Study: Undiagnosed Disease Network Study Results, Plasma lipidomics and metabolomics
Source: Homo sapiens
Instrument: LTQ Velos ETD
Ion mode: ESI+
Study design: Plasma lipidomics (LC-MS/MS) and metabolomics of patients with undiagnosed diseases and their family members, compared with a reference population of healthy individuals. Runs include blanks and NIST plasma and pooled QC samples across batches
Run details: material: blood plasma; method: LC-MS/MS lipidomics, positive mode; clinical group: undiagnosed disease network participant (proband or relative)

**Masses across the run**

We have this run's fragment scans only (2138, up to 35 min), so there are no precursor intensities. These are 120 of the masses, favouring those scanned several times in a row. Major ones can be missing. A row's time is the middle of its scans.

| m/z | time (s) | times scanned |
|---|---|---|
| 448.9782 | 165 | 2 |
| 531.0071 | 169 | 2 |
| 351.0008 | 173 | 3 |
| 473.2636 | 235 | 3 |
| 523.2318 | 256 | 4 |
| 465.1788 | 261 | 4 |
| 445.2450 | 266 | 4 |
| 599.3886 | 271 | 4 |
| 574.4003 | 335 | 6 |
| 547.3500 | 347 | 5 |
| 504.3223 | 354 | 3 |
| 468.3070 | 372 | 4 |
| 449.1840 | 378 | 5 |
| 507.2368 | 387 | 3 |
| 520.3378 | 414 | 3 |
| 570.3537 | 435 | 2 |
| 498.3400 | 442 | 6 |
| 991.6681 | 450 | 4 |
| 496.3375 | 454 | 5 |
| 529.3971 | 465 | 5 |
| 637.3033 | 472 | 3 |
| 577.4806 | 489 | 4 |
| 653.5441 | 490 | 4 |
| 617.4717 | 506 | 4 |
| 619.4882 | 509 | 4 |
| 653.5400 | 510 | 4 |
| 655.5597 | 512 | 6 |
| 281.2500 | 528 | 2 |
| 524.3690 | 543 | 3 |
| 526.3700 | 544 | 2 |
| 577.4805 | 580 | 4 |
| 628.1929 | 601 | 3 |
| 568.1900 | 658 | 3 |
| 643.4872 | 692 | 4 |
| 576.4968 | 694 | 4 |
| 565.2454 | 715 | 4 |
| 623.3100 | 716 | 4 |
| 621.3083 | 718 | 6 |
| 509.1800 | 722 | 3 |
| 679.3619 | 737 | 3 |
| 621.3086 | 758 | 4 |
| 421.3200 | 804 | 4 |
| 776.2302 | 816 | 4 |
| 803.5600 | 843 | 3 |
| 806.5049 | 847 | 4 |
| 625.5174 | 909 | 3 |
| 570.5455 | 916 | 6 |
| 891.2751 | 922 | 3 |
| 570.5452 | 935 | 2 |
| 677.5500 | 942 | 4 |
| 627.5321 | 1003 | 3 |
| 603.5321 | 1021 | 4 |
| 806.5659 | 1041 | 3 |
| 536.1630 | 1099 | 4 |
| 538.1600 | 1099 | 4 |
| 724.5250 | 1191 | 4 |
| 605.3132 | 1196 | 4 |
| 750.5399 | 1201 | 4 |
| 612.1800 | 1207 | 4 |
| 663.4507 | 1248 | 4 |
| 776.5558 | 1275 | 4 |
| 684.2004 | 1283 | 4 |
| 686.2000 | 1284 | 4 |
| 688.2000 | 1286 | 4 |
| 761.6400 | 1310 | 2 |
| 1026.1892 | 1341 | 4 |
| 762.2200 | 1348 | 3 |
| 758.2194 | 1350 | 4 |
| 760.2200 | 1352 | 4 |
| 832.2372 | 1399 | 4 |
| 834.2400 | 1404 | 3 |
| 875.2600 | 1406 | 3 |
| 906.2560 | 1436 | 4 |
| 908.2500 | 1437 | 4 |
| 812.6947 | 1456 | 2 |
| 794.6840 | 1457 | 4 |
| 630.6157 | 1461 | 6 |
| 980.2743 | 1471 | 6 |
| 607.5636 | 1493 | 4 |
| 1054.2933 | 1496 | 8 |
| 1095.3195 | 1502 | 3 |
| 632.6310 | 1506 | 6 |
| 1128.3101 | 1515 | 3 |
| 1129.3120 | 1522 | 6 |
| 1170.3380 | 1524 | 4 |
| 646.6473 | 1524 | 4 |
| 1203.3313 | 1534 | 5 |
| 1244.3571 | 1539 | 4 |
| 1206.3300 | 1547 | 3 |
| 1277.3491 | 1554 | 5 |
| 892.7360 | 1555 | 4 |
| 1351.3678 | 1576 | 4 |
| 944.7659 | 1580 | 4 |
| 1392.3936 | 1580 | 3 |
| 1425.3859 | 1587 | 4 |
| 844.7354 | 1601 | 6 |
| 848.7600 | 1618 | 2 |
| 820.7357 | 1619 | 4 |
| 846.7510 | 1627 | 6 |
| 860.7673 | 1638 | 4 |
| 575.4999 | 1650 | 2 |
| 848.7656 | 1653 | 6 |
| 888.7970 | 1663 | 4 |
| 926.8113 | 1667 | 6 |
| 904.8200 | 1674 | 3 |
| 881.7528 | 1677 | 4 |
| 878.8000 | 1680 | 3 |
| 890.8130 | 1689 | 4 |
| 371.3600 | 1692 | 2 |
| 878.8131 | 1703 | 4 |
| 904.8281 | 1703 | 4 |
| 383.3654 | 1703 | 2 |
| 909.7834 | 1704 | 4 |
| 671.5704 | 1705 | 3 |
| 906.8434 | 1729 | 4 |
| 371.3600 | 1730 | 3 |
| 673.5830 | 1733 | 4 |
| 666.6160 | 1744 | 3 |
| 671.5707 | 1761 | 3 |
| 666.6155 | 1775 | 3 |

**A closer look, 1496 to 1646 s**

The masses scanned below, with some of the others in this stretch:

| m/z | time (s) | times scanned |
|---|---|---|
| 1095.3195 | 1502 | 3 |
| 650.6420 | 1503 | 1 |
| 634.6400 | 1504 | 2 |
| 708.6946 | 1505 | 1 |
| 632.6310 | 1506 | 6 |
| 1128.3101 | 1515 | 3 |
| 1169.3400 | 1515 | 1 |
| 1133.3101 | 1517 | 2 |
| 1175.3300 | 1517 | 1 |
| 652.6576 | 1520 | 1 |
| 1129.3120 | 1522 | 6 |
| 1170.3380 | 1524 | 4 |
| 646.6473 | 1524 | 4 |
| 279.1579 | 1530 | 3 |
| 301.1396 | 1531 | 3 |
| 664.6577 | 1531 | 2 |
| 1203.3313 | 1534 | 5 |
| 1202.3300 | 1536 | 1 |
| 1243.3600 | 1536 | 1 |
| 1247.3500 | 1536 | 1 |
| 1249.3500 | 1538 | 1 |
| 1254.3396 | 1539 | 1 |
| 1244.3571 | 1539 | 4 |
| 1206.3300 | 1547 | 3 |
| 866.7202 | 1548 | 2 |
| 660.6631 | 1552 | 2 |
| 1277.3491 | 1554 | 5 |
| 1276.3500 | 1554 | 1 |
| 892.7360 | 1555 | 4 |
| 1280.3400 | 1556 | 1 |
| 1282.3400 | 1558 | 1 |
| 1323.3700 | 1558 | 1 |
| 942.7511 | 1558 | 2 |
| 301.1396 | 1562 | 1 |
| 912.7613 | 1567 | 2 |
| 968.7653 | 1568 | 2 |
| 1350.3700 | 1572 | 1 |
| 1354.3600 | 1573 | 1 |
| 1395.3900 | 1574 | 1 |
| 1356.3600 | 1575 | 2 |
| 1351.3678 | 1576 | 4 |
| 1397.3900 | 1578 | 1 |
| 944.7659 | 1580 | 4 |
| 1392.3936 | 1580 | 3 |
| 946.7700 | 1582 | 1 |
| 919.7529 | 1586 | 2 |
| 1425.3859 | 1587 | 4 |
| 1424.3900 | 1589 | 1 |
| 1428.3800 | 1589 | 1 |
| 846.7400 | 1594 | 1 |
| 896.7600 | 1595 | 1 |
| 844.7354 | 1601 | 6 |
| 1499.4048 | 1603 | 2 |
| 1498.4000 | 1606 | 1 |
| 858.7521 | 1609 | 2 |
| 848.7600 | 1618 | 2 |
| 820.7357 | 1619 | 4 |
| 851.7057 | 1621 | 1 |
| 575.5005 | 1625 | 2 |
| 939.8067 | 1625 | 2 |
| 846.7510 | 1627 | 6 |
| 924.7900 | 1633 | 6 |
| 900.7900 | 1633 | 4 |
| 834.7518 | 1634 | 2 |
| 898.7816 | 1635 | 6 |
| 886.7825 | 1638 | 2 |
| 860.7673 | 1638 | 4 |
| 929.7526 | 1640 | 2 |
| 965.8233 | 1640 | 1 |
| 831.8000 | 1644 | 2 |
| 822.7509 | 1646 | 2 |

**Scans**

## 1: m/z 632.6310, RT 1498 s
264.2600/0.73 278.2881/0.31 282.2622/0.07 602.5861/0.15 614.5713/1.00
Composition C42H82NO2+; not identified further. This scan alone may not settle the call. Much of the strong signal is not assigned to this ion.

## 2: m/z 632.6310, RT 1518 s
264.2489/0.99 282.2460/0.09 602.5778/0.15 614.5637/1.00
Tentative composition C42H82NO2+. This scan alone may not settle the call. Much of the strong signal is not assigned to this ion.

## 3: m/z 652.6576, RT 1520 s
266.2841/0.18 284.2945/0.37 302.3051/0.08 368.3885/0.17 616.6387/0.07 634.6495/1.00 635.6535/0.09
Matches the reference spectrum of Cer 42:0;O2: C42H85NO3, ion [M+H]+.
Peak assignments:
  266.2841 C18H36N+
  284.2945 C18H38NO+
  302.3051 C18H40NO2+
  368.3885 C24H50NO+
  616.6387 C42H82NO+ (2 H2O lost)
  634.6495 C42H84NO2+ (H2O lost)

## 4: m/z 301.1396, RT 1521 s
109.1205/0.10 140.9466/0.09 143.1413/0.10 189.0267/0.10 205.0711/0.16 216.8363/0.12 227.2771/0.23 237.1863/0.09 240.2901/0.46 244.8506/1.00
Composition C16H22NaO4+; not identified further. This ion alone may not settle the call.

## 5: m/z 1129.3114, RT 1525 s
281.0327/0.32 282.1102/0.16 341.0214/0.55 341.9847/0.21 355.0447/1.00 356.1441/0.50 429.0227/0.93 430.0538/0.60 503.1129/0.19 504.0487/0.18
Reads as siloxane background ion. This scan alone may not settle the call.

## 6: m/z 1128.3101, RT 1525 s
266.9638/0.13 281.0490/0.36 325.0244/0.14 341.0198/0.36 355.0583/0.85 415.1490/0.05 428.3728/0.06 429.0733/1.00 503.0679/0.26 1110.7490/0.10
Reads as siloxane background ion. This scan alone may not settle the call.

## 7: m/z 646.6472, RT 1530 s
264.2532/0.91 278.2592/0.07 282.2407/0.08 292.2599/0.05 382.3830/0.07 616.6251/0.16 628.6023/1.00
Composition C43H84NO2+; not identified further. This scan alone may not settle the call. Much of the strong signal is not assigned to this ion.

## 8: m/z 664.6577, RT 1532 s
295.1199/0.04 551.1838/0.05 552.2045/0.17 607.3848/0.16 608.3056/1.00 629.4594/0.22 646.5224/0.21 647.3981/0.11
Tentative composition C43H86NO3+. This scan alone may not settle the call. Much of the strong signal is not assigned to this ion.

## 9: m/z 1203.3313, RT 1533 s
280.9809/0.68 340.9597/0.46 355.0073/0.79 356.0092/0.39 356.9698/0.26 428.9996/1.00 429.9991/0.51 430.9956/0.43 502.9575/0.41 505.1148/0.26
Reads as siloxane background ion. This scan alone may not settle the call.

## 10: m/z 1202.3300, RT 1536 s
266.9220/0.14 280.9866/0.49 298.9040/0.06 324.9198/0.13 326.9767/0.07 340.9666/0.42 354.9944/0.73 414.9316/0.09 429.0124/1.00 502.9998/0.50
Reads as siloxane background ion. This scan alone may not settle the call.

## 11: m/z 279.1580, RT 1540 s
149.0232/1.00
C16H23O4+; most likely C16H22O4 as [M+H]+. No structure assigned. Likely class: Benzene and substituted derivatives.
Peak assignments:
  149.0232 C8H5O3+
Candidates for C16H22O4 [M+H]+, with the chance of each:
  Dibutyl phthalate, CCCCOC(=O)c1ccccc1C(=O)OCCCC 27%
  Diisobutyl phthalate, CC(C)COC(=O)c1ccccc1C(=O)OCC(C)C 6%
  Octyl hydrogen phthalate, CCCCCCCCOC(=O)c1ccccc1C(=O)O 5%
  other 62%

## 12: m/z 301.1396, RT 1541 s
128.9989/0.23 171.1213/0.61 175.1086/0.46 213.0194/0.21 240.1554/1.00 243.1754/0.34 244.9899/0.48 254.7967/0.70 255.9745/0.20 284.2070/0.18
Tentative composition C16H22NaO4+. This scan alone may not settle the call.

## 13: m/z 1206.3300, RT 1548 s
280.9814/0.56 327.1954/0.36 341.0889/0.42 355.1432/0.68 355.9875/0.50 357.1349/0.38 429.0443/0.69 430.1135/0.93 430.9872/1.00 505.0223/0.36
Reads as siloxane background ion. This scan alone may not settle the call.

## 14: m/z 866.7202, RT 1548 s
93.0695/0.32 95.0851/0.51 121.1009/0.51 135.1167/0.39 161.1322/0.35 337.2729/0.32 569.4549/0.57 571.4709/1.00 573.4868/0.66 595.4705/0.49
[M+NH4]+ of TG 52:7, C55H92O6 (rule-based lipid annotation). Sum composition; the individual chains are not resolved.
Peak assignments:
  93.0695 C7H9+
  95.0851 C7H11+
  121.1009 C9H13+
  135.1167 C10H15+
  161.1322 C12H17+
  337.2729 C21H37O3+
  569.4549 C37H61O4+
  571.4709 C37H63O4+
  573.4868 C37H65O4+
  595.4705 C39H63O4+

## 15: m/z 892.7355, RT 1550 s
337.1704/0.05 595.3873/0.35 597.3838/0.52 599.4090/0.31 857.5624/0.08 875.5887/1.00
Tentative composition C57H98NO6+. Much of the strong signal is not assigned to this ion.

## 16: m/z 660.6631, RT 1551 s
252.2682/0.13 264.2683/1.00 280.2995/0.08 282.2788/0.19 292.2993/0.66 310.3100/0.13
Cer 44:1;O2, C44H87NO3, [M+H-H2O]+; ceramide by its class-specific fragments. Only the total of carbons and double bonds is known.
Peak assignments:
  252.2682 C17H34N+
  264.2683 C18H34N+
  280.2995 C19H38N+
  282.2788 C18H36NO+
  292.2993 C20H38N+
  310.3100 C20H40NO+

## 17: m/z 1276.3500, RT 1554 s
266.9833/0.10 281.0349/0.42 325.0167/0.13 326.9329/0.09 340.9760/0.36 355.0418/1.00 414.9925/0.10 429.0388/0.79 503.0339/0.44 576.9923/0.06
Reads as siloxane background ion. This scan alone may not settle the call.

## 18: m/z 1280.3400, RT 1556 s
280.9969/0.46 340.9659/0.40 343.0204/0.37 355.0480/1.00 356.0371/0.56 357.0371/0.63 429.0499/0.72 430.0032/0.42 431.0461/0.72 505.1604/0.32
Reads as siloxane background ion. This scan alone may not settle the call.

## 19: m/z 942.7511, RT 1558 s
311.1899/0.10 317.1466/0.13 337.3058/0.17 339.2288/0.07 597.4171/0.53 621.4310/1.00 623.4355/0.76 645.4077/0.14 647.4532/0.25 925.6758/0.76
Tentative composition C61H100NO6+.

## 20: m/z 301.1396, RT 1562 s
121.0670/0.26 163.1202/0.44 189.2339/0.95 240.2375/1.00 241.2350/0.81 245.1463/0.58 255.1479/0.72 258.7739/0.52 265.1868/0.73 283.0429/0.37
Tentative composition C16H22NaO4+. This scan alone may not settle the call.

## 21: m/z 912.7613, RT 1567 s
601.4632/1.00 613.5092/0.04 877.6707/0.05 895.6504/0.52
Tentative composition C57H102NO7+. This scan alone may not settle the call. Much of the strong signal is not assigned to this ion.

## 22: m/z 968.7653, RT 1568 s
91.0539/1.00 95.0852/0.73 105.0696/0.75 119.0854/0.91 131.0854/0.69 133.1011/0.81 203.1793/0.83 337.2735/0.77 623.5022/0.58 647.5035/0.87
[M+NH4]+ of TG 60:12, C63H98O6 (rule-based lipid annotation).
Peak assignments:
  91.0539 C7H7+
  95.0852 C7H11+
  105.0696 C8H9+
  119.0854 C9H11+
  131.0854 C10H11+
  133.1011 C10H13+
  203.1793 C15H23+
  337.2735 C21H37O3+
  623.5022 C41H67O4+
  647.5035 C43H67O4+

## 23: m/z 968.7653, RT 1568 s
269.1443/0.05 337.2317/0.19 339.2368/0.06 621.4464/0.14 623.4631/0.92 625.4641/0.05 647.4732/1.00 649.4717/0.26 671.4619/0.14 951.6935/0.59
Tentative composition C63H102NO6+.

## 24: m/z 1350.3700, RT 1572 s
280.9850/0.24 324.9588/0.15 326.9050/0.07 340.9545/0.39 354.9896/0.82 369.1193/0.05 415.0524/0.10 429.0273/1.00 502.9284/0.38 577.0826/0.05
Reads as siloxane background ion. This scan alone may not settle the call.

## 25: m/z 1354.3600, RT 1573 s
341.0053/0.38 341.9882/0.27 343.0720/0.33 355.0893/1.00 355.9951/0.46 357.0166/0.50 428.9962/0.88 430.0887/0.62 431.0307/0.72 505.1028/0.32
Reads as siloxane background ion. This scan alone may not settle the call.

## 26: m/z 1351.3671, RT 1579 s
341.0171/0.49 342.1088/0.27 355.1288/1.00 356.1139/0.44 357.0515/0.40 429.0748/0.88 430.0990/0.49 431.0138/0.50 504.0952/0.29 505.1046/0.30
Reads as siloxane background ion. This scan alone may not settle the call.

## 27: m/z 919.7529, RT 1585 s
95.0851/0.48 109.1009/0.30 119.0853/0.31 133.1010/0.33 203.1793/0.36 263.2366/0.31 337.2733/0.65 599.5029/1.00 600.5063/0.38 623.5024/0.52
Tentative composition C59H100NO6+.

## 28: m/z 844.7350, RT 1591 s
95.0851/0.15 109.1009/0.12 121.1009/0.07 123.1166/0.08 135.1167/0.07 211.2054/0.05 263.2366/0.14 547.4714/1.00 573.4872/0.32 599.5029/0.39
Level 3: TG 50:4 | C53H94O6 | [M+NH4]+. Only the total of carbons and double bonds is known.
Peak assignments:
  95.0851 C7H11+
  109.1009 C8H13+
  121.1009 C9H13+
  123.1166 C9H15+
  135.1167 C10H15+
  211.2054 C14H27O+
  263.2366 C18H31O+
  547.4714 C35H63O4+
  573.4872 C37H65O4+
  599.5029 C39H67O4+

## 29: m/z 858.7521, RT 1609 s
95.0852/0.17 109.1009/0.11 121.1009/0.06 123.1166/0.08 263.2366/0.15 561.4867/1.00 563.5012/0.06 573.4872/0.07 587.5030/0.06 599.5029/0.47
Lipid: TG 51:4 (C54H96O6, [M+NH4]+). Only the total of carbons and double bonds is known.
Peak assignments:
  95.0852 C7H11+
  109.1009 C8H13+
  121.1009 C9H13+
  123.1166 C9H15+
  263.2366 C18H31O+
  561.4867 C36H65O4+
  563.5012 C36H67O4+
  573.4872 C37H65O4+
  587.5030 C38H67O4+
  599.5029 C39H67O4+

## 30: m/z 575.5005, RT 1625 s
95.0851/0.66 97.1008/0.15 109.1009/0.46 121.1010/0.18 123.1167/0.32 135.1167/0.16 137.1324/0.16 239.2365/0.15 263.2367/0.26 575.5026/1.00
Composition C37H67O4+; not identified further. Likely class: Glycerolipids.
Peak assignments:
  95.0851 C7H11+
  97.1008 C7H13+
  109.1009 C8H13+
  121.1010 C9H13+
  123.1167 C9H15+
  135.1167 C10H15+
  137.1324 C10H17+
  239.2365 C16H31O+
  263.2367 C18H31O+
  575.5026 C37H67O4+ precursor

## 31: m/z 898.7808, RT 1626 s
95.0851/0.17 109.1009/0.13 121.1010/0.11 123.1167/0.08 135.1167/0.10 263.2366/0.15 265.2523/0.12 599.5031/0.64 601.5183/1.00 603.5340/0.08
[M+NH4]+ of TG 54:5, C57H100O6 (rule-based lipid annotation). Sum composition; the individual chains are not resolved.
Peak assignments:
  95.0851 C7H11+
  109.1009 C8H13+
  121.1010 C9H13+
  123.1167 C9H15+
  135.1167 C10H15+
  263.2366 C18H31O+
  265.2523 C18H33O+
  599.5031 C39H67O4+
  601.5183 C39H69O4+
  603.5340 C39H71O4+

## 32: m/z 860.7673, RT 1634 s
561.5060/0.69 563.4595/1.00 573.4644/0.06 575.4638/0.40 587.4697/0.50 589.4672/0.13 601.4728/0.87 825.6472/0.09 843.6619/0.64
Tentative composition C54H102NO6+.

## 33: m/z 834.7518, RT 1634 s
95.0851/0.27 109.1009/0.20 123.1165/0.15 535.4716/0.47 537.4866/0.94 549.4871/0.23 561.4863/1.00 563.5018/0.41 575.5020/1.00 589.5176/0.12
[M+NH4]+ of TG 49:2, C52H96O6 (rule-based lipid annotation). Sum composition; the individual chains are not resolved.
Peak assignments:
  95.0851 C7H11+
  109.1009 C8H13+
  123.1165 C9H15+
  535.4716 C34H63O4+
  537.4866 C34H65O4+
  549.4871 C35H65O4+
  561.4863 C36H65O4+
  563.5018 C36H67O4+
  575.5020 C37H67O4+
  589.5176 C38H69O4+

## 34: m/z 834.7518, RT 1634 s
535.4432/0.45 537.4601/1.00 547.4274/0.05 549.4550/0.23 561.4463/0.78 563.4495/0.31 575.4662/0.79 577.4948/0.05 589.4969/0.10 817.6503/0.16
Composition C52H100NO6+; not identified further. This scan alone may not settle the call. Much of the strong signal is not assigned to this ion.

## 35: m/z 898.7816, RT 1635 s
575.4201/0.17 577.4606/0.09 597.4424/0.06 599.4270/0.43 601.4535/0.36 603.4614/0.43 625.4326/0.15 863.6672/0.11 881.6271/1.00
Tentative composition C57H104NO6+. Much of the strong signal is not assigned to this ion.

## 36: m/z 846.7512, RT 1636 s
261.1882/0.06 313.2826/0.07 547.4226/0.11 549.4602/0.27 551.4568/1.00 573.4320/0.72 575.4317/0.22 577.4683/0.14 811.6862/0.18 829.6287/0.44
Composition C53H100NO6+; not identified further. This scan alone may not settle the call. Much of the strong signal is not assigned to this ion.

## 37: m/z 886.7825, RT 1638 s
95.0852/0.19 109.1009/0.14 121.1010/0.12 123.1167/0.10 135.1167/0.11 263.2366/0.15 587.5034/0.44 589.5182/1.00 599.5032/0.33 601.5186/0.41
[M+NH4]+ of TG 53:4, C56H100O6 (rule-based lipid annotation). Sum composition; the individual chains are not resolved.
Peak assignments:
  95.0852 C7H11+
  109.1009 C8H13+
  121.1010 C9H13+
  123.1167 C9H15+
  135.1167 C10H15+
  263.2366 C18H31O+
  587.5034 C38H67O4+
  589.5182 C38H69O4+
  599.5032 C39H67O4+
  601.5186 C39H69O4+

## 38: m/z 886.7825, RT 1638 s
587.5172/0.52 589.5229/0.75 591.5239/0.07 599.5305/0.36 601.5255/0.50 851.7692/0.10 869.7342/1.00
Composition C56H104NO6+; not identified further.

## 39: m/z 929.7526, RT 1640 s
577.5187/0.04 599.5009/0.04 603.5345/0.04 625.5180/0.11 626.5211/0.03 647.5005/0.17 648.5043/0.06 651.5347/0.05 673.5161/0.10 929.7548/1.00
C59H102NaO6+; most likely C59H102O6 as [M+Na]+. No structure assigned. Likely class: Glycerolipids.
Peak assignments:
  673.5161 C43H70NaO4+
  929.7548 C59H102NaO6+ precursor

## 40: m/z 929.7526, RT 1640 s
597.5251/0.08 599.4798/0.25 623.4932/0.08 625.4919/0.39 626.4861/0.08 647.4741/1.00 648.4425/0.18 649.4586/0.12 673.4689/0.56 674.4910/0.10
Composition C59H102NaO6+; not identified further. This scan alone may not settle the call.

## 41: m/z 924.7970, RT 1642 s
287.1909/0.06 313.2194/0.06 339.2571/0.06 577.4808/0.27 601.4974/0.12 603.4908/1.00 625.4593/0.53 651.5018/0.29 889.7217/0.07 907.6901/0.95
Tentative composition C59H106NO6+. This scan alone may not settle the call. Much of the strong signal is not assigned to this ion.

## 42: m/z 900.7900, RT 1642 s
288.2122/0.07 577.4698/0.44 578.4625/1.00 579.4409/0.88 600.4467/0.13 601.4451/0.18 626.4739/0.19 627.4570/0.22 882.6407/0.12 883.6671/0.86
Tentative composition C57H104NO6+. What was isolated is the M+2 isotope of that ion.

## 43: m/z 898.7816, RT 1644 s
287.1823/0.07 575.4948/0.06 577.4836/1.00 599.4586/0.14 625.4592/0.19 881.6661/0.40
Tentative composition C57H104NO6+.
Peak assignments:
  577.4836 C36H65O5+

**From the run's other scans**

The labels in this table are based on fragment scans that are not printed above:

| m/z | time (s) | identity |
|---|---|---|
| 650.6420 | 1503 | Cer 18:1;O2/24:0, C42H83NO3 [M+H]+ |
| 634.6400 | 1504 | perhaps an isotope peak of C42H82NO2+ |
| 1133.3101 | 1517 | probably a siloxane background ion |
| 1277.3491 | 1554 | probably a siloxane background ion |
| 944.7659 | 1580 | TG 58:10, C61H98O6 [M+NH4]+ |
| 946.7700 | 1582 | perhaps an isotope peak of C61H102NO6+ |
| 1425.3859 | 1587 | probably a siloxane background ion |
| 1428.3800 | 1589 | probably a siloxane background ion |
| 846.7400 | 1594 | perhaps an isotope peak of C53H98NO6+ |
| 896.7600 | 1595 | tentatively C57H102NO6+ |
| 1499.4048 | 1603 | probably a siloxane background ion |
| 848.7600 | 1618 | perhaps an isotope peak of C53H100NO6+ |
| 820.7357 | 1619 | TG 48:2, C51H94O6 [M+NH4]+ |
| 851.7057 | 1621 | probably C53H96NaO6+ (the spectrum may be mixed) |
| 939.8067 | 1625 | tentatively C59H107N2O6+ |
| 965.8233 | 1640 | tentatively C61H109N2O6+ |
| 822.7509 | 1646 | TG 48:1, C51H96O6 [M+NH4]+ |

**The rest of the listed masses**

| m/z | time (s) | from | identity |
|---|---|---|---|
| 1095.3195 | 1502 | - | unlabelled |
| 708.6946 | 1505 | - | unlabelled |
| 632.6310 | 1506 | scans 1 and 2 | probably C42H82NO2+ (the spectrum may be mixed) |
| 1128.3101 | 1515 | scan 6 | probably a siloxane background ion |
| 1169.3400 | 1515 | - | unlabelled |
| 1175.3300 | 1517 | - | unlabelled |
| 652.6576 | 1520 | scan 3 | putatively Cer 42:0;O2, C42H85NO3 [M+H]+ |
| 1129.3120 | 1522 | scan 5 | probably a siloxane background ion |
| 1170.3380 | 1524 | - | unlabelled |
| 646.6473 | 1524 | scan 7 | probably C43H84NO2+ (the spectrum may be mixed) |
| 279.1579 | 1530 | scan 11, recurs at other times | probably C16H22O4 [M+H]+ (perhaps background, or a peak's tail) |
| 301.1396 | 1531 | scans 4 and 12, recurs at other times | probably C16H22NaO4+ (perhaps background, or a peak's tail) |
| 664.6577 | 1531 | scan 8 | tentatively C43H86NO3+ (the spectrum may be mixed) |
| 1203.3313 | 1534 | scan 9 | probably a siloxane background ion |
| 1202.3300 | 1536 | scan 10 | probably a siloxane background ion |
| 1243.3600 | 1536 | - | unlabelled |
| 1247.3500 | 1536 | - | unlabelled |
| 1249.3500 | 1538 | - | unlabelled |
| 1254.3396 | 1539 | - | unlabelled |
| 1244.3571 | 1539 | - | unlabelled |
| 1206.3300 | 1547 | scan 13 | probably a siloxane background ion |
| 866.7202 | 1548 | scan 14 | TG 52:7, C55H92O6 [M+NH4]+ |
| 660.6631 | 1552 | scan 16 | Cer 44:1;O2, C44H87NO3 [M+H-H2O]+ |
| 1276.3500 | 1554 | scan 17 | probably a siloxane background ion |
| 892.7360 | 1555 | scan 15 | tentatively C57H98NO6+ (the spectrum may be mixed) |
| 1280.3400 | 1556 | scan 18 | probably a siloxane background ion |
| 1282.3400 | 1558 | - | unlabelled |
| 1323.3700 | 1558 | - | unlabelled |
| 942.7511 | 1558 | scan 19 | tentatively C61H100NO6+ |
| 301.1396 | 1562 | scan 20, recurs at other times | tentatively C16H22NaO4+ (perhaps background, or a peak's tail) |
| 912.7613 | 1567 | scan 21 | tentatively C57H102NO7+ (the spectrum may be mixed) |
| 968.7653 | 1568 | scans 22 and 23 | TG 60:12, C63H98O6 [M+NH4]+ |
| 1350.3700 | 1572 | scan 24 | probably a siloxane background ion |
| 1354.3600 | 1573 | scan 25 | probably a siloxane background ion |
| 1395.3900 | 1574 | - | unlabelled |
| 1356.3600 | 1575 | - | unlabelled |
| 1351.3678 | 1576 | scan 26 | probably a siloxane background ion |
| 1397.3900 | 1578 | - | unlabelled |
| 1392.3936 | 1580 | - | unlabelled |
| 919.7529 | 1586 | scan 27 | perhaps an isotope peak of C59H100NO6+ |
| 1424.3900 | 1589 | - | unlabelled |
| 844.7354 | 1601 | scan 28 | TG 50:4, C53H94O6 [M+NH4]+ |
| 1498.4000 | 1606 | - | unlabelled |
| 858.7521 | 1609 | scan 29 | TG 51:4, C54H96O6 [M+NH4]+ |
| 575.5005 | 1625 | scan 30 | C37H67O4+ |
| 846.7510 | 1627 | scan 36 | probably C53H100NO6+ (the spectrum may be mixed) |
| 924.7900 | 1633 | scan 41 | tentatively C59H106NO6+ (the spectrum may be mixed) |
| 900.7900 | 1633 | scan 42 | perhaps an isotope peak of C57H104NO6+ |
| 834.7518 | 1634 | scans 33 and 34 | TG 49:2, C52H96O6 [M+NH4]+ |
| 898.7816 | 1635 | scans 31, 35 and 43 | TG 54:5, C57H100O6 [M+NH4]+ |
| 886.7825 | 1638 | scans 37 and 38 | TG 53:4, C56H100O6 [M+NH4]+ |
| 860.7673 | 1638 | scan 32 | tentatively C54H102NO6+ |
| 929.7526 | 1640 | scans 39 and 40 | probably C59H102O6 [M+Na]+ |
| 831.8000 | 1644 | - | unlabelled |